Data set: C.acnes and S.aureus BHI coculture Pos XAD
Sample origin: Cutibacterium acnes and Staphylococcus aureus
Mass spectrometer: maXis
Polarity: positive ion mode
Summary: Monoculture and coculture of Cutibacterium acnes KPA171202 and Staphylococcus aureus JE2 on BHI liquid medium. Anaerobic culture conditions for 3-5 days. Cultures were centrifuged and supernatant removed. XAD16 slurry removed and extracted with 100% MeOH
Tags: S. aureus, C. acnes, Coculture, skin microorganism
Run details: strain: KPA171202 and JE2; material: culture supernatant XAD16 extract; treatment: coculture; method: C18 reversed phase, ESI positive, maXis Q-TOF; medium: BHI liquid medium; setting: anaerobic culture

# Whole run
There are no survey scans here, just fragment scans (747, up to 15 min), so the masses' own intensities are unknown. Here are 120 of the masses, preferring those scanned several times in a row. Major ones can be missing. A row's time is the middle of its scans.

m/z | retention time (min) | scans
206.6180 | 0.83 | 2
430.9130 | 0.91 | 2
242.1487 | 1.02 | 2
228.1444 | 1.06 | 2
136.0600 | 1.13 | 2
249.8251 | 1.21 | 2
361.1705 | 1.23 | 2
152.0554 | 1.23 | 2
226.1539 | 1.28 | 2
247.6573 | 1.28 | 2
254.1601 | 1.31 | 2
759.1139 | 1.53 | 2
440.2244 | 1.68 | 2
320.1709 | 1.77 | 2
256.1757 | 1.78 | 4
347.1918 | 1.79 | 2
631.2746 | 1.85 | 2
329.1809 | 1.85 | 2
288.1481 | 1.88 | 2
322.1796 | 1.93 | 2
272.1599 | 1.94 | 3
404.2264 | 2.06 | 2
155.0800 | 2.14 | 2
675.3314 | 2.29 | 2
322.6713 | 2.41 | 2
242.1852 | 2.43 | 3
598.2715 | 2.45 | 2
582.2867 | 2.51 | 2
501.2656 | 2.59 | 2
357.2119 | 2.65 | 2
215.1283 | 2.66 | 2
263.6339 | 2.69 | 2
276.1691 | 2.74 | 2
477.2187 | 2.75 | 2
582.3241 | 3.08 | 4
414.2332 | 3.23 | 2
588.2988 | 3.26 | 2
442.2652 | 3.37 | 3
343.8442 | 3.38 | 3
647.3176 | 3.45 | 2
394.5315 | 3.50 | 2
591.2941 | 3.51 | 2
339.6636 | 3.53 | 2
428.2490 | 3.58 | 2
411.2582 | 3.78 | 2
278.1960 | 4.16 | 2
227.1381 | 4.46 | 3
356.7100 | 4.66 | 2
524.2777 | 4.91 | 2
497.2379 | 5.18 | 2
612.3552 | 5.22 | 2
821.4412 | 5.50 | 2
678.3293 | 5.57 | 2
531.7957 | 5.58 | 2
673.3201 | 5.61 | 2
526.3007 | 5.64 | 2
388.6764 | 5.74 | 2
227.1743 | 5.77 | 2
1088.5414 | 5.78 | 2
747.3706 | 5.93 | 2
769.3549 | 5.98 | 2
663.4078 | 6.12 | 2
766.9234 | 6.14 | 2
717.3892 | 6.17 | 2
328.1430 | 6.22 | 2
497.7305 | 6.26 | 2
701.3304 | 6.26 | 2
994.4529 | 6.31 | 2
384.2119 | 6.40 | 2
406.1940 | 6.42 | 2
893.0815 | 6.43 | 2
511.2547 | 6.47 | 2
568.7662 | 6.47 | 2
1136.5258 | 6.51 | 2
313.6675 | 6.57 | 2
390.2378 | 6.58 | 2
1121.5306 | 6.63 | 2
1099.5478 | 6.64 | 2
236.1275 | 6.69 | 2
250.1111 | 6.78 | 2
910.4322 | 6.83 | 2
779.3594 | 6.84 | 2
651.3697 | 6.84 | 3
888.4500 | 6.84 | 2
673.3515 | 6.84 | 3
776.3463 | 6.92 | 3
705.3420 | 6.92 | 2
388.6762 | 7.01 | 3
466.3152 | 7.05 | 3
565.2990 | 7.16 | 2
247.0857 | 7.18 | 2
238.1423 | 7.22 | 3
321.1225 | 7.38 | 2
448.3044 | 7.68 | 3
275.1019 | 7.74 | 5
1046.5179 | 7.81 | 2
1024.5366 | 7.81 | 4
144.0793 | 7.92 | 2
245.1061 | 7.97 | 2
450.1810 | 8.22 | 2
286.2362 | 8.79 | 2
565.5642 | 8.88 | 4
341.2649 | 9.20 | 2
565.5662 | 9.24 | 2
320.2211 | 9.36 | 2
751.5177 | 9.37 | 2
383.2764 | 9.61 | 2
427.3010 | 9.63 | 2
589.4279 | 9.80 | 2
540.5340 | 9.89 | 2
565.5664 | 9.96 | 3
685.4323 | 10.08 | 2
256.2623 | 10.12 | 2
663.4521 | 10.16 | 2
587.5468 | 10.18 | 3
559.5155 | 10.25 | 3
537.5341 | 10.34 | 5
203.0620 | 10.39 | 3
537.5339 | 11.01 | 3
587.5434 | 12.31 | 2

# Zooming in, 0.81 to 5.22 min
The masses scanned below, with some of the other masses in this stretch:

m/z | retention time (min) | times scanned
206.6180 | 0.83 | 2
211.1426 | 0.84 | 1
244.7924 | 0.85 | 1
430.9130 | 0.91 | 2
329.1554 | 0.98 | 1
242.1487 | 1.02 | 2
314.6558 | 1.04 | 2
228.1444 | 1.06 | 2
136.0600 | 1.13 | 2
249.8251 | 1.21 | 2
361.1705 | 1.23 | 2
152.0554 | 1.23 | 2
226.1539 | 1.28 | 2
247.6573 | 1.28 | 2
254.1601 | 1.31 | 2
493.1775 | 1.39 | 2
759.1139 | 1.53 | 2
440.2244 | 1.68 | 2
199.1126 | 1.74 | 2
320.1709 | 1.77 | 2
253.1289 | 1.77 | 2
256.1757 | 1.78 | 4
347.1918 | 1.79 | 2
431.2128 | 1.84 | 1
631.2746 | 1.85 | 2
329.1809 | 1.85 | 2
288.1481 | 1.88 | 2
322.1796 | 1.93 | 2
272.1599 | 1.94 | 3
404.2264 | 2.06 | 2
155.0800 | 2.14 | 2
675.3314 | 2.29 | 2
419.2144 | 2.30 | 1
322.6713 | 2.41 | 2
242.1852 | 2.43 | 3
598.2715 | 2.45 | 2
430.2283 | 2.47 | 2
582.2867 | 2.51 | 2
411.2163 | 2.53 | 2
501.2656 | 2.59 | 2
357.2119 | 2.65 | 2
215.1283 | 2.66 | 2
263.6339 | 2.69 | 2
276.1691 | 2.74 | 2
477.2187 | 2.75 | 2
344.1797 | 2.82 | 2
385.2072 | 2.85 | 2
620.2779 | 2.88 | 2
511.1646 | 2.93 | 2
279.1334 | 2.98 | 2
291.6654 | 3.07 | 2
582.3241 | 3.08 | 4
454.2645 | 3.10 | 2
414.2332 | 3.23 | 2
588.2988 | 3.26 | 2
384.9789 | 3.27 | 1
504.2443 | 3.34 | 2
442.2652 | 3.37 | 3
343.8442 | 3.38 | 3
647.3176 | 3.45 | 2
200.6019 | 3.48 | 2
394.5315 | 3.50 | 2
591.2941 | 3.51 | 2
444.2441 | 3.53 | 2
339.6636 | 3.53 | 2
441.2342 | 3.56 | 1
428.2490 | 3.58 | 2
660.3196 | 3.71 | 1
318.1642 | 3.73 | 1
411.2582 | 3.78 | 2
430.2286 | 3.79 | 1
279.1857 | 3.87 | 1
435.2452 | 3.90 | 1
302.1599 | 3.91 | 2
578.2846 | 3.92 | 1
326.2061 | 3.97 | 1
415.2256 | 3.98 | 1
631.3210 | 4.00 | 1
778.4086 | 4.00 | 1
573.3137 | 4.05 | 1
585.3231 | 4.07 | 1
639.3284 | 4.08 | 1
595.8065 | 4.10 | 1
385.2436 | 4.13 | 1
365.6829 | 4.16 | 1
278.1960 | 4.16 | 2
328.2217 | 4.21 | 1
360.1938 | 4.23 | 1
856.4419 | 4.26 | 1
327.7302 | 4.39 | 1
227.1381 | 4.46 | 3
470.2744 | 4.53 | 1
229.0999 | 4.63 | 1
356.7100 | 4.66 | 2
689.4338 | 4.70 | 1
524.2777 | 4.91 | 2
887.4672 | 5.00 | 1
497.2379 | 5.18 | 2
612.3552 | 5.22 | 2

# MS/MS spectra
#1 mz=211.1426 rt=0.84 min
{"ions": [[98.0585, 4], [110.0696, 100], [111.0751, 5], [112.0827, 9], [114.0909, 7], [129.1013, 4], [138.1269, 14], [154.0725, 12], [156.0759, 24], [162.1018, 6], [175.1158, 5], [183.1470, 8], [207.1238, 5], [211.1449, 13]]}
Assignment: Composition C11H19N2O2+; not identified further. A better scan would help confirm this. Some main peaks are unassigned, so the spectrum may be mixed.

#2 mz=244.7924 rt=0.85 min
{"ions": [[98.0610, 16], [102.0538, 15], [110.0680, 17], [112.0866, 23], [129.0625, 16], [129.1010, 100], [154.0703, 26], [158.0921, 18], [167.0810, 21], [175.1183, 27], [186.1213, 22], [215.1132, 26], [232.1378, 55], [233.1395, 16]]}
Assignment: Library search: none. No formula scored well.

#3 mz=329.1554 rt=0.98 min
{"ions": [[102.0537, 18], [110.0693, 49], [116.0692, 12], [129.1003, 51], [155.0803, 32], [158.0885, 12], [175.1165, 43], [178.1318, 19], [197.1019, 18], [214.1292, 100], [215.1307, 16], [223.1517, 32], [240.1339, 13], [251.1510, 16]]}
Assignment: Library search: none. No formula scored well. By mass alone: 116.0692 C5H10NO2+, 102.0537 C4H8NO2+.

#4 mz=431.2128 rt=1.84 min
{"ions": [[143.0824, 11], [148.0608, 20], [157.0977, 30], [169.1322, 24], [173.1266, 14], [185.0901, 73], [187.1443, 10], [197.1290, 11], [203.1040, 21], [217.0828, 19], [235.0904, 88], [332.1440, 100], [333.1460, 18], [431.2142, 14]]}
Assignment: Ion C18H31N4O8+, likely [M+H]+ of C18H30N4O8; structure open.
Possible structures for C18H30N4O8 [M+H]+ (probability): 0.19 CC(C)C(N)C(=O)N1CCCC1C(=O)NC(CO)C(=O)NC(CCC(=O)O)C(=O)O (in silico); 0.81 something else
Peak assignments: m/z 431.2142 C18H31N4O8+ (precursor); m/z 332.1440 C13H22N3O7+ (C5H9NO lost); m/z 235.0904 C8H15N2O6+; m/z 217.0828 C11H11N3O2+•; m/z 203.1040 C11H13N3O+•; m/z 197.1290 C10H17N2O2+; m/z 187.1443 C9H19N2O2+; m/z 169.1322 C9H17N2O+; m/z 148.0608 C5H10NO4+

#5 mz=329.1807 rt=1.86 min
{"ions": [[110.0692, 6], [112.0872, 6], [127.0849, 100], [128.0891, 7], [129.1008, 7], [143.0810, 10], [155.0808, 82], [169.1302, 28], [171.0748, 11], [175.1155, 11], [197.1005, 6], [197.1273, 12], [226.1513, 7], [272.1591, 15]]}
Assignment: Tentative composition C14H25N4O5+. A better scan would help confirm this.

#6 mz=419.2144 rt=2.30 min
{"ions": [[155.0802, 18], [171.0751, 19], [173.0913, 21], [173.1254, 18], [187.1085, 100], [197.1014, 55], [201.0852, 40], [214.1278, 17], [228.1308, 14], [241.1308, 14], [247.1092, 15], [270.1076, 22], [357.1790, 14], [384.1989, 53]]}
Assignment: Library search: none. No formula scored well. By mass alone: 173.0913 C7H13N2O3+.

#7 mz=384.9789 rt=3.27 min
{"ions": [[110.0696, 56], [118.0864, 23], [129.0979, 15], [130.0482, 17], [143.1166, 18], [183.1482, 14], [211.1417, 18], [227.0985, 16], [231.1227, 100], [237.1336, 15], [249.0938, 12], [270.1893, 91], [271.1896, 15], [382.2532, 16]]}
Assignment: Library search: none. No formula scored well. By mass alone: 118.0864 C5H12NO2+.

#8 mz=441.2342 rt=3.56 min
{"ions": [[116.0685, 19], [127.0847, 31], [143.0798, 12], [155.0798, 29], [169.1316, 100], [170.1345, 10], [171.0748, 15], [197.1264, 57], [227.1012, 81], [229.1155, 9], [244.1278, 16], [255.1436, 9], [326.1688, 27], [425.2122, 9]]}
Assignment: Tentative composition C20H33N4O7+. The call may need more than this one scan.

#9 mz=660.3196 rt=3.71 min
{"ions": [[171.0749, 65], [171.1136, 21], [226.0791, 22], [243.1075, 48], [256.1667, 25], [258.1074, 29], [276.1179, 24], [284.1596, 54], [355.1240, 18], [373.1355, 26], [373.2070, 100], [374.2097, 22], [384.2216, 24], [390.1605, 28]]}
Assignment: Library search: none. No formula scored well.

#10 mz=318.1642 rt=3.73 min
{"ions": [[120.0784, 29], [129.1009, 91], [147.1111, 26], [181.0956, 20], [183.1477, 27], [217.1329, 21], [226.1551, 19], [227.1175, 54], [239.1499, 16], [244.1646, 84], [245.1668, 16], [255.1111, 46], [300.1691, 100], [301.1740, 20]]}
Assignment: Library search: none. No formula scored well. Losses from the precursor: C2H2O3 to 244.1646.

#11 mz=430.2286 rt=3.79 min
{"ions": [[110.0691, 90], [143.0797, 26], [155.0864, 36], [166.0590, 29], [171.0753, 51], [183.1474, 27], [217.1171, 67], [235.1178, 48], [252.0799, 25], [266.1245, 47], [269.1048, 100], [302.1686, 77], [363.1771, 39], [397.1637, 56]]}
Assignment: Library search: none. No formula scored well. By mass alone: 171.0753 C7H11N2O3+.

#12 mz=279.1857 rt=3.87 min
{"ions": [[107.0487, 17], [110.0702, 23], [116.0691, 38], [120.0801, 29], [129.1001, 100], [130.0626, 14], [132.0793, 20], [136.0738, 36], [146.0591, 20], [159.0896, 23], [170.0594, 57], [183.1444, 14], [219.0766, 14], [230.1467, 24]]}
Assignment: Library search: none. No formula scored well. By mass alone: 120.0801 C8H10N+. Commonly read as 120.0801 (phenylalanine immonium), though other structures fit.

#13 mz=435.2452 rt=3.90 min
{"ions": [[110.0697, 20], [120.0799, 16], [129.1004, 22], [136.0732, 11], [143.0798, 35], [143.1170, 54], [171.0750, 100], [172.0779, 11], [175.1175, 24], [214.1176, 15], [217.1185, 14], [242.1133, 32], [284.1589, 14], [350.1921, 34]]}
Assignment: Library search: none. No formula scored well. By mass alone: 120.0799 C8H10N+. Commonly read as 120.0799 (phenylalanine immonium), though other structures fit.

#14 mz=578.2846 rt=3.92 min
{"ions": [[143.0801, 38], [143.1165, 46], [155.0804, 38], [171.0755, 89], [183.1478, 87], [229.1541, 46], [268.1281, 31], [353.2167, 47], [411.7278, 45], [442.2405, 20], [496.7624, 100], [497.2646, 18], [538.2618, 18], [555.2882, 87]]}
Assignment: Ion C24H44N5O9S+, likely [M+H]+ of C24H43N5O9S; structure open. A better scan would help confirm this.
Peak assignments: m/z 538.2618 C22H42N4O9S+•; m/z 268.1281 C12H18N3O4+; m/z 229.1541 C11H21N2O3+; m/z 183.1478 C10H19N2O+; m/z 171.0755 C7H11N2O3+; m/z 155.0804 C7H11N2O2+; m/z 143.1165 C7H15N2O+

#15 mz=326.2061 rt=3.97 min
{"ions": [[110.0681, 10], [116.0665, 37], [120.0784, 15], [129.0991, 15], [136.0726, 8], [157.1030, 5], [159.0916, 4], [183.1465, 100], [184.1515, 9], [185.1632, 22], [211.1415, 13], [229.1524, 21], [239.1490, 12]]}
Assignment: Tentative composition C16H28N3O4+. The call may need more than this one scan.

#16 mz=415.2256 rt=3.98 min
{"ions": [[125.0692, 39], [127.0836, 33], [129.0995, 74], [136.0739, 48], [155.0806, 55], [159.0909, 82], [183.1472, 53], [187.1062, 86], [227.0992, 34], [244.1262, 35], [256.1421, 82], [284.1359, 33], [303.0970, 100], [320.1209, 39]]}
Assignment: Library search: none. No formula scored well. By mass alone: 159.0909 C10H11N2+. Commonly read as 159.0909 (tryptophan immonium), though other structures fit.

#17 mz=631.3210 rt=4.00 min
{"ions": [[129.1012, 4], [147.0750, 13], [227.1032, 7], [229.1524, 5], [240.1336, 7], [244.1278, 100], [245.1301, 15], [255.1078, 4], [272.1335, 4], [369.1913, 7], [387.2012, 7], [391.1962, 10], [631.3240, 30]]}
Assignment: Ion C26H47N8O8S+, likely [M+H]+ of C26H46N8O8S; structure open. A better scan would help confirm this.
Peak assignments: m/z 631.3240 C26H47N8O8S+ (precursor); m/z 244.1278 C10H18N3O4+; m/z 240.1336 C11H18N3O3+; m/z 129.1012 C6H13N2O+

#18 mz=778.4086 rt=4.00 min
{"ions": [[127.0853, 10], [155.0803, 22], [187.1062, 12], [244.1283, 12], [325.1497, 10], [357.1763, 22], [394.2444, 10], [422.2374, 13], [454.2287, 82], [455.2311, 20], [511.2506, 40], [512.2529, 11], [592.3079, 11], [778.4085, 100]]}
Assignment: Ion C35H56N9O11+, likely [M+H]+ of C35H55N9O11; structure open.
Possible structures for C35H55N9O11 [M+H]+ (probability): 0.11 CC(C)CC(NC(=O)C1CCCN1C(=O)CN)C(=O)NCC(=O)N1CCCC1C(=O)N1CC(O)CC1C(=O)NCC(=O)N1CCCC1C(=O)NC(C)C(=O)O (in silico); 0.89 something else
Peak assignments: m/z 778.4085 C35H56N9O11+ (precursor); m/z 187.1062 C8H15N2O3+; m/z 155.0803 C7H11N2O2+; m/z 127.0853 C6H11N2O+

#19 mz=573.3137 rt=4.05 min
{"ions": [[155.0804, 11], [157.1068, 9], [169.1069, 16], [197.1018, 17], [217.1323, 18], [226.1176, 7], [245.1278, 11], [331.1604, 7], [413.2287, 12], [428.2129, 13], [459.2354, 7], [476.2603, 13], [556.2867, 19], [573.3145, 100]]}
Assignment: [M+H]+ of C27H40N8O6; a weak lead is NC(N)=NCCCC(N)C(=O)NCC(=O)N1CCCC1C(=O)NC(Cc1ccccc1)C(=O)N1CCCC1C(=O)O or something close to it.
Possible structures for C27H40N8O6 [M+H]+ (probability): 0.11 NC(N)=NCCCC(N)C(=O)NCC(=O)N1CCCC1C(=O)NC(Cc1ccccc1)C(=O)N1CCCC1C(=O)O; 0.89 something else
Peak assignments: m/z 573.3145 C27H41N8O6+ (precursor); m/z 556.2867 C27H38N7O6+ (NH3 lost); m/z 476.2603 C22H34N7O5+ (C5H7NO lost); m/z 459.2354 C22H31N6O5+; m/z 245.1278 C14H17N2O2+; m/z 226.1176 C10H16N3O3+; m/z 217.1323 C13H17N2O+; m/z 169.1069 C7H13N4O+; m/z 155.0804 C7H11N2O2+

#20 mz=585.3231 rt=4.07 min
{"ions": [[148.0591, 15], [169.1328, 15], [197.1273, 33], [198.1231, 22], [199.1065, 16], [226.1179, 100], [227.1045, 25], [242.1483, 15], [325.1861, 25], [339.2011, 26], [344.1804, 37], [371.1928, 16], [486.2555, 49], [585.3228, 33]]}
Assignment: Ion C26H45N6O9+, likely [M+H]+ of C26H44N6O9; structure open.
Possible structures for C26H44N6O9 [M+H]+ (probability): 0.11 CC(C)CC(NC(=O)C(CCC(N)=O)NC(=O)C1CCCN1C(=O)C(N)C(C)C)C(=O)NC(CCC(=O)O)C(=O)O; 0.89 something else
Peak assignments: m/z 585.3228 C26H45N6O9+ (precursor); m/z 486.2555 C21H36N5O8+ (C5H9NO lost); m/z 344.1804 C15H26N3O6+; m/z 242.1483 C11H20N3O3+; m/z 226.1179 C10H16N3O3+; m/z 199.1065 C9H15N2O3+; m/z 198.1231 C9H16N3O2+; m/z 197.1273 C10H17N2O2+; m/z 169.1328 C9H17N2O+; m/z 148.0591 C5H10NO4+

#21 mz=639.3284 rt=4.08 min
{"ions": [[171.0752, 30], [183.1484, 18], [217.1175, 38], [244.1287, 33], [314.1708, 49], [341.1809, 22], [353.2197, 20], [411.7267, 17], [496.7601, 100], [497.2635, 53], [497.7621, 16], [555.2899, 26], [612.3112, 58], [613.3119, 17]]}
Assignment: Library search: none. No formula scored well. By mass alone: 171.0752 C7H11N2O3+.

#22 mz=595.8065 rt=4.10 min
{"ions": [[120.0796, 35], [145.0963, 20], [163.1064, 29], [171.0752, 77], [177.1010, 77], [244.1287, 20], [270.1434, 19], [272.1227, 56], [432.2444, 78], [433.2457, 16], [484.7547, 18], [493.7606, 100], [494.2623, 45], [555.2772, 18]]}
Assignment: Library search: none. No formula scored well. By mass alone: 171.0752 C7H11N2O3+, 163.1064 C6H15N2O3+, 145.0963 C6H13N2O2+, 120.0796 C8H10N+. Commonly read as 120.0796 (phenylalanine immonium), though other structures fit.

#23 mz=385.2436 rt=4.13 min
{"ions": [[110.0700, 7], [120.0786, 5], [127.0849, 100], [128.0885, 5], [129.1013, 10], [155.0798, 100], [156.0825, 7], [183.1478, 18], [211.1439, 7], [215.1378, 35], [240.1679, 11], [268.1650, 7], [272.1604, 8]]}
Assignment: Ion C18H33N4O5+, likely [M+H]+ of C18H32N4O5; structure open.

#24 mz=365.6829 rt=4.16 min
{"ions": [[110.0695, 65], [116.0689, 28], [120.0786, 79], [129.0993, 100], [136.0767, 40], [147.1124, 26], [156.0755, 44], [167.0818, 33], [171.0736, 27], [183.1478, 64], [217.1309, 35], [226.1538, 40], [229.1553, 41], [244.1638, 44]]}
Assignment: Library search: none. No formula scored well. By mass alone: 156.0755 C6H10N3O2+, 147.1124 C6H15N2O2+.

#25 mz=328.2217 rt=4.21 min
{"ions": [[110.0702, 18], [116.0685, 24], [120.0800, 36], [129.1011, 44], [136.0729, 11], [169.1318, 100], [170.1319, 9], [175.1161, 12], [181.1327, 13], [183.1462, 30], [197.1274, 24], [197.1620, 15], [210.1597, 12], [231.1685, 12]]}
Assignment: Composition C16H30N3O4+; not identified further. A better scan would help confirm this.

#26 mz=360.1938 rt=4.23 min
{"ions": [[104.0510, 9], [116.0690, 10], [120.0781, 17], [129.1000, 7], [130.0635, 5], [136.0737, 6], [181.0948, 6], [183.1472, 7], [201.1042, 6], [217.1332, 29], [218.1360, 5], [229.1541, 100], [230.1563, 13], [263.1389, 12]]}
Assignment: Ion C16H30N3O4S+, likely [M+H]+ of C16H29N3O4S; structure open.
Possible structures for C16H29N3O4S [M+H]+ (probability): 0.26 Met-Pro-Ile, CCC(C)C(NC(=O)C1CCCN1C(=O)C(N)CCSC)C(=O)O; 0.21 Met-Pro-Leu, CSCCC(N)C(=O)N1CCCC1C(=O)NC(CC(C)C)C(=O)O; 0.53 something else
Peak assignments: m/z 263.1389 C14H19N2O3+; m/z 229.1541 C11H21N2O3+; m/z 217.1332 C13H17N2O+; m/z 201.1042 C9H17N2OS+

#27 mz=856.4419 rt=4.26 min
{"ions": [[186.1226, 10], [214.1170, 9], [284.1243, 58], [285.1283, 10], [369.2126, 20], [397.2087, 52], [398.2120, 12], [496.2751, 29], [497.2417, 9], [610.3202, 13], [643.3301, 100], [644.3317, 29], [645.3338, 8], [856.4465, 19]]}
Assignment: Ion C37H62N9O14+, likely [M+H]+ of C37H61N9O14; structure open.
Possible structures for C37H61N9O14 [M+H]+ (probability): 0.07 CCC(C)C(NC(=O)C(CCC(=O)O)NC(=O)CNC(=O)C1CCCN1C(=O)C(NC(=O)C(N)CC(N)=O)C(C)C)C(=O)NC(C(=O)NC(CCC(=O)O)C(=O)O)C(C)C (in silico); 0.04 CC(C)CC(NC(=O)C(CCC(=O)O)NC(=O)CNC(=O)C1CCCN1C(=O)C(NC(=O)C(N)CC(N)=O)C(C)C)C(=O)NC(C(=O)NC(CCC(=O)O)C(=O)O)C(C)C (in silico); 0.89 something else
Peak assignments: m/z 856.4465 C37H62N9O14+ (precursor); m/z 214.1170 C9H16N3O3+; m/z 186.1226 C8H16N3O2+

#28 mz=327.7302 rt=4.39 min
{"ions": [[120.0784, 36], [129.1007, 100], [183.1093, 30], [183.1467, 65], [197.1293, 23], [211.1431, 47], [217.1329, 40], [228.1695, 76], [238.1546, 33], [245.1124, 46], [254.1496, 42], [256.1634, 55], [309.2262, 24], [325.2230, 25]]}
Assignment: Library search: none. No formula scored well.

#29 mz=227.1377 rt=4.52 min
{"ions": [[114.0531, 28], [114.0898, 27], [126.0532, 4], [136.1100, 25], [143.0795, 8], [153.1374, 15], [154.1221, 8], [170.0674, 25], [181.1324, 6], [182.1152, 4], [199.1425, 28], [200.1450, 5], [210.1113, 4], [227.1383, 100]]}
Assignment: Composition C11H19N2O3+; not identified further. A better scan would help confirm this.

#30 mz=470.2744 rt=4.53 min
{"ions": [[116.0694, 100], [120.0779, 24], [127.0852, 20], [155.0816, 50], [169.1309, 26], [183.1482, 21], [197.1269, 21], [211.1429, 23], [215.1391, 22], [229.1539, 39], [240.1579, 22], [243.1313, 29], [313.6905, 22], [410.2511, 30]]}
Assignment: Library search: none. No formula scored well. Losses from the precursor: C2H4O2 to 410.2511. By mass alone: 116.0694 C5H10NO2+.

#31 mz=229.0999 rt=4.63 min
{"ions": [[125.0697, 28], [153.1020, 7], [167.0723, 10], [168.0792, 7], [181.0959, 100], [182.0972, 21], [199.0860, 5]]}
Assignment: [M+H]+ of C10H16N2O2S; a weak lead is cyclo(methionylpropyl), CSCCC1NC(=O)C2CCCN2C1=O or something close to it.
Peak assignments: m/z 181.0959 C9H13N2O2+ (CH4S lost); m/z 153.1020 C8H13N2O+ (C2H4OS lost); m/z 125.0697 C6H9N2O+

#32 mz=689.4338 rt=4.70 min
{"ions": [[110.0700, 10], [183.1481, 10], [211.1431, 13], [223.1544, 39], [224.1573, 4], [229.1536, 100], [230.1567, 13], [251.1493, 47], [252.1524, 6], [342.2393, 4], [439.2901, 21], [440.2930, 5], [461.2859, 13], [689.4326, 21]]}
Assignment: [M+H]+ of C34H56N8O7; a weak lead is CC(C)CC(NC(=O)C1CCCN1C(=O)C(CC(C)C)NC(=O)C1CCCN1C(=O)C(CC(C)C)NC(=O)C(N)Cc1cnc[nH]1)C(=O)O or something close to it.
Possible structures for C34H56N8O7 [M+H]+ (probability): 0.31 CC(C)CC(NC(=O)C1CCCN1C(=O)C(CC(C)C)NC(=O)C1CCCN1C(=O)C(CC(C)C)NC(=O)C(N)Cc1cnc[nH]1)C(=O)O; 0.04 CC(C)CC(N)C(=O)NC(Cc1cnc[nH]1)C(=O)NC(CC(C)C)C(=O)N1CCCC1C(=O)NC(CC(C)C)C(=O)N1CCCC1C(=O)O; 0.65 something else
Peak assignments: m/z 689.4326 C34H57N8O7+ (precursor); m/z 229.1536 C11H21N2O3+; m/z 211.1431 C11H19N2O2+; m/z 183.1481 C10H19N2O+; m/z 110.0700 C5H8N3+

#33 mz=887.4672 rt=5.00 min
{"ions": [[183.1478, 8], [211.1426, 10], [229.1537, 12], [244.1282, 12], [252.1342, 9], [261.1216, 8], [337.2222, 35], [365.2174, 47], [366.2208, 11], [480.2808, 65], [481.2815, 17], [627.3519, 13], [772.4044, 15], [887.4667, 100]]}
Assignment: Ion C46H63N8O10+, likely [M+H]+ of C46H62N8O10; structure open.
Peak assignments: m/z 887.4667 C46H63N8O10+ (precursor); m/z 261.1216 C14H17N2O3+; m/z 252.1342 C12H18N3O3+; m/z 229.1537 C11H21N2O3+; m/z 211.1426 C11H19N2O2+; m/z 183.1478 C10H19N2O+

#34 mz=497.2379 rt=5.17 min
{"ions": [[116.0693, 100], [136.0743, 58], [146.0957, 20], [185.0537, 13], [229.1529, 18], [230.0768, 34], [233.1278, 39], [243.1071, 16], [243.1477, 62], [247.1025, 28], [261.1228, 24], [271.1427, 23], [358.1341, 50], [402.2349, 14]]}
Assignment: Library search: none. No formula scored well. By mass alone: 146.0957 C10H12N+, 116.0693 C5H10NO2+.

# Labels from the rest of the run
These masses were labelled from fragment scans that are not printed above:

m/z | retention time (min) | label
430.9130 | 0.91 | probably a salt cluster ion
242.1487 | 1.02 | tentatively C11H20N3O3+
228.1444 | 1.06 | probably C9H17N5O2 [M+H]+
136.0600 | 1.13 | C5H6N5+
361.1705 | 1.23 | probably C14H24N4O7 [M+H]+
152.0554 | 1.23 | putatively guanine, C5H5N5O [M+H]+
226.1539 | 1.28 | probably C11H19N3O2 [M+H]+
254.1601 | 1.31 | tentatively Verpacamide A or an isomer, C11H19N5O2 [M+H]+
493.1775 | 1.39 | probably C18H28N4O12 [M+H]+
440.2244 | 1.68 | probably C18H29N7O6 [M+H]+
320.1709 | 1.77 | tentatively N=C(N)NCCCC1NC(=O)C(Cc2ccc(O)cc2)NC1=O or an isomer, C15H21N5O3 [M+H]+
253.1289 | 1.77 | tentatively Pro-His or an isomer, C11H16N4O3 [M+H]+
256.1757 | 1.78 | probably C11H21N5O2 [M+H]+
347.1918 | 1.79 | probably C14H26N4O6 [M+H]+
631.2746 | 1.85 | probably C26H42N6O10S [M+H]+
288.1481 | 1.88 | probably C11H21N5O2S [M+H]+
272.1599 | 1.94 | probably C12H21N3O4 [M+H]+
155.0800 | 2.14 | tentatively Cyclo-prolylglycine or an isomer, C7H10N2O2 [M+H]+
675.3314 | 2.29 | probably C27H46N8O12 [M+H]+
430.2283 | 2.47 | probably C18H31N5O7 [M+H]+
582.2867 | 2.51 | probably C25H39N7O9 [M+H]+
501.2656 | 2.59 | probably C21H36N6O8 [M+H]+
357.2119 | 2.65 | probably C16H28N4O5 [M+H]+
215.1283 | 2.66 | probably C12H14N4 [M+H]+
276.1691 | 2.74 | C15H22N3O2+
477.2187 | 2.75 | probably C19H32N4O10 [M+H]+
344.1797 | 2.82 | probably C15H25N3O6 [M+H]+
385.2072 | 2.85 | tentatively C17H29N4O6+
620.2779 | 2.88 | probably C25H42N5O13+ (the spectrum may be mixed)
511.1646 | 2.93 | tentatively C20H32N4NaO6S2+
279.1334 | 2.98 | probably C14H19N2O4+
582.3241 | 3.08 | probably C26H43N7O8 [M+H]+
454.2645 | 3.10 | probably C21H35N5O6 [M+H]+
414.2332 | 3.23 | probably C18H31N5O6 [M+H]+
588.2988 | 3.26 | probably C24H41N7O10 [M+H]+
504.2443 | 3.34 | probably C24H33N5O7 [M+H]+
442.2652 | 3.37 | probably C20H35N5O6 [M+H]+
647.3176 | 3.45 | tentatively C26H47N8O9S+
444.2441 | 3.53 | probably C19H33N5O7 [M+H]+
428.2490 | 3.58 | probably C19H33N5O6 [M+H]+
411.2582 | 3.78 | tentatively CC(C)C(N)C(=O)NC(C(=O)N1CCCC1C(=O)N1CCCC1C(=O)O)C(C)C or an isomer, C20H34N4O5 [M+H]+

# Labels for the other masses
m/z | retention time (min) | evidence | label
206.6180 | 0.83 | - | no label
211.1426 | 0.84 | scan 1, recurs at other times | probably C11H19N2O2+ (the spectrum may be mixed) (perhaps background, or a peak's tail)
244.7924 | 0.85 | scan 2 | no label
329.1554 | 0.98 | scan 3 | no label
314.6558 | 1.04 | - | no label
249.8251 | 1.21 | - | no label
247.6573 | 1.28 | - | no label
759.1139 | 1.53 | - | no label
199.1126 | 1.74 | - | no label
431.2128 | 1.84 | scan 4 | probably C18H30N4O8 [M+H]+
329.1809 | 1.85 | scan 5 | tentatively C14H25N4O5+
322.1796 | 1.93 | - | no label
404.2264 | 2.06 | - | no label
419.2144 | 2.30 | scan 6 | no label
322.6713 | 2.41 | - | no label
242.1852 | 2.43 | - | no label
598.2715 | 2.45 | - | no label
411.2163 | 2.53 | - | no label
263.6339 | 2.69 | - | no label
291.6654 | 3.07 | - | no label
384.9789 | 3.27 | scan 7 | no label
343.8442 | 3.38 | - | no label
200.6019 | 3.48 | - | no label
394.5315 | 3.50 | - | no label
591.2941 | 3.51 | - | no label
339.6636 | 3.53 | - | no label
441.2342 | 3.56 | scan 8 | tentatively C20H33N4O7+
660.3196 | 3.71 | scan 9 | no label
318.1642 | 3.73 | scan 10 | no label
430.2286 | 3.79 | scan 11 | no label
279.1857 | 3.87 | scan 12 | no label
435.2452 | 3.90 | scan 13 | no label
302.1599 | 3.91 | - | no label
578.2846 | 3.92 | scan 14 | probably C24H43N5O9S [M+H]+
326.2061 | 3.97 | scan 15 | tentatively C16H28N3O4+
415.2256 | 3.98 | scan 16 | no label
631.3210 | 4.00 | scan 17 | probably C26H46N8O8S [M+H]+
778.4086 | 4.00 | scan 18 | probably C35H55N9O11 [M+H]+
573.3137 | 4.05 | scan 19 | tentatively NC(N)=NCCCC(N)C(=O)NCC(=O)N1CCCC1C(=O)NC(Cc1ccccc1)C(=O)N1CCCC1C(=O)O or an isomer, C27H40N8O6 [M+H]+
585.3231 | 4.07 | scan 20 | probably C26H44N6O9 [M+H]+
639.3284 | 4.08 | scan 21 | no label
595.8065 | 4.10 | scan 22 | no label
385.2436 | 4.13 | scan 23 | probably C18H32N4O5 [M+H]+
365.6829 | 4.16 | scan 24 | no label
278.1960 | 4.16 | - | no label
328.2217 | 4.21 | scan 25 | probably C16H30N3O4+
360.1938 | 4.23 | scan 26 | probably C16H29N3O4S [M+H]+
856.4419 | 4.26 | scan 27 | probably C37H61N9O14 [M+H]+
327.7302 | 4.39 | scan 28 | no label
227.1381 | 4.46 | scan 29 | probably C11H19N2O3+
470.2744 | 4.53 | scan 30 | no label
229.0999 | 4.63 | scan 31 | tentatively cyclo(methionylpropyl) or an isomer, C10H16N2O2S [M+H]+
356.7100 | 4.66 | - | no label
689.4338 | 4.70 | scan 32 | tentatively CC(C)CC(NC(=O)C1CCCN1C(=O)C(CC(C)C)NC(=O)C1CCCN1C(=O)C(CC(C)C)NC(=O)C(N)Cc1cnc[nH]1)C(=O)O or an isomer, C34H56N8O7 [M+H]+
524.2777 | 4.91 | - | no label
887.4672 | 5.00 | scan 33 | probably C46H62N8O10 [M+H]+
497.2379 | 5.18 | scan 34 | no label
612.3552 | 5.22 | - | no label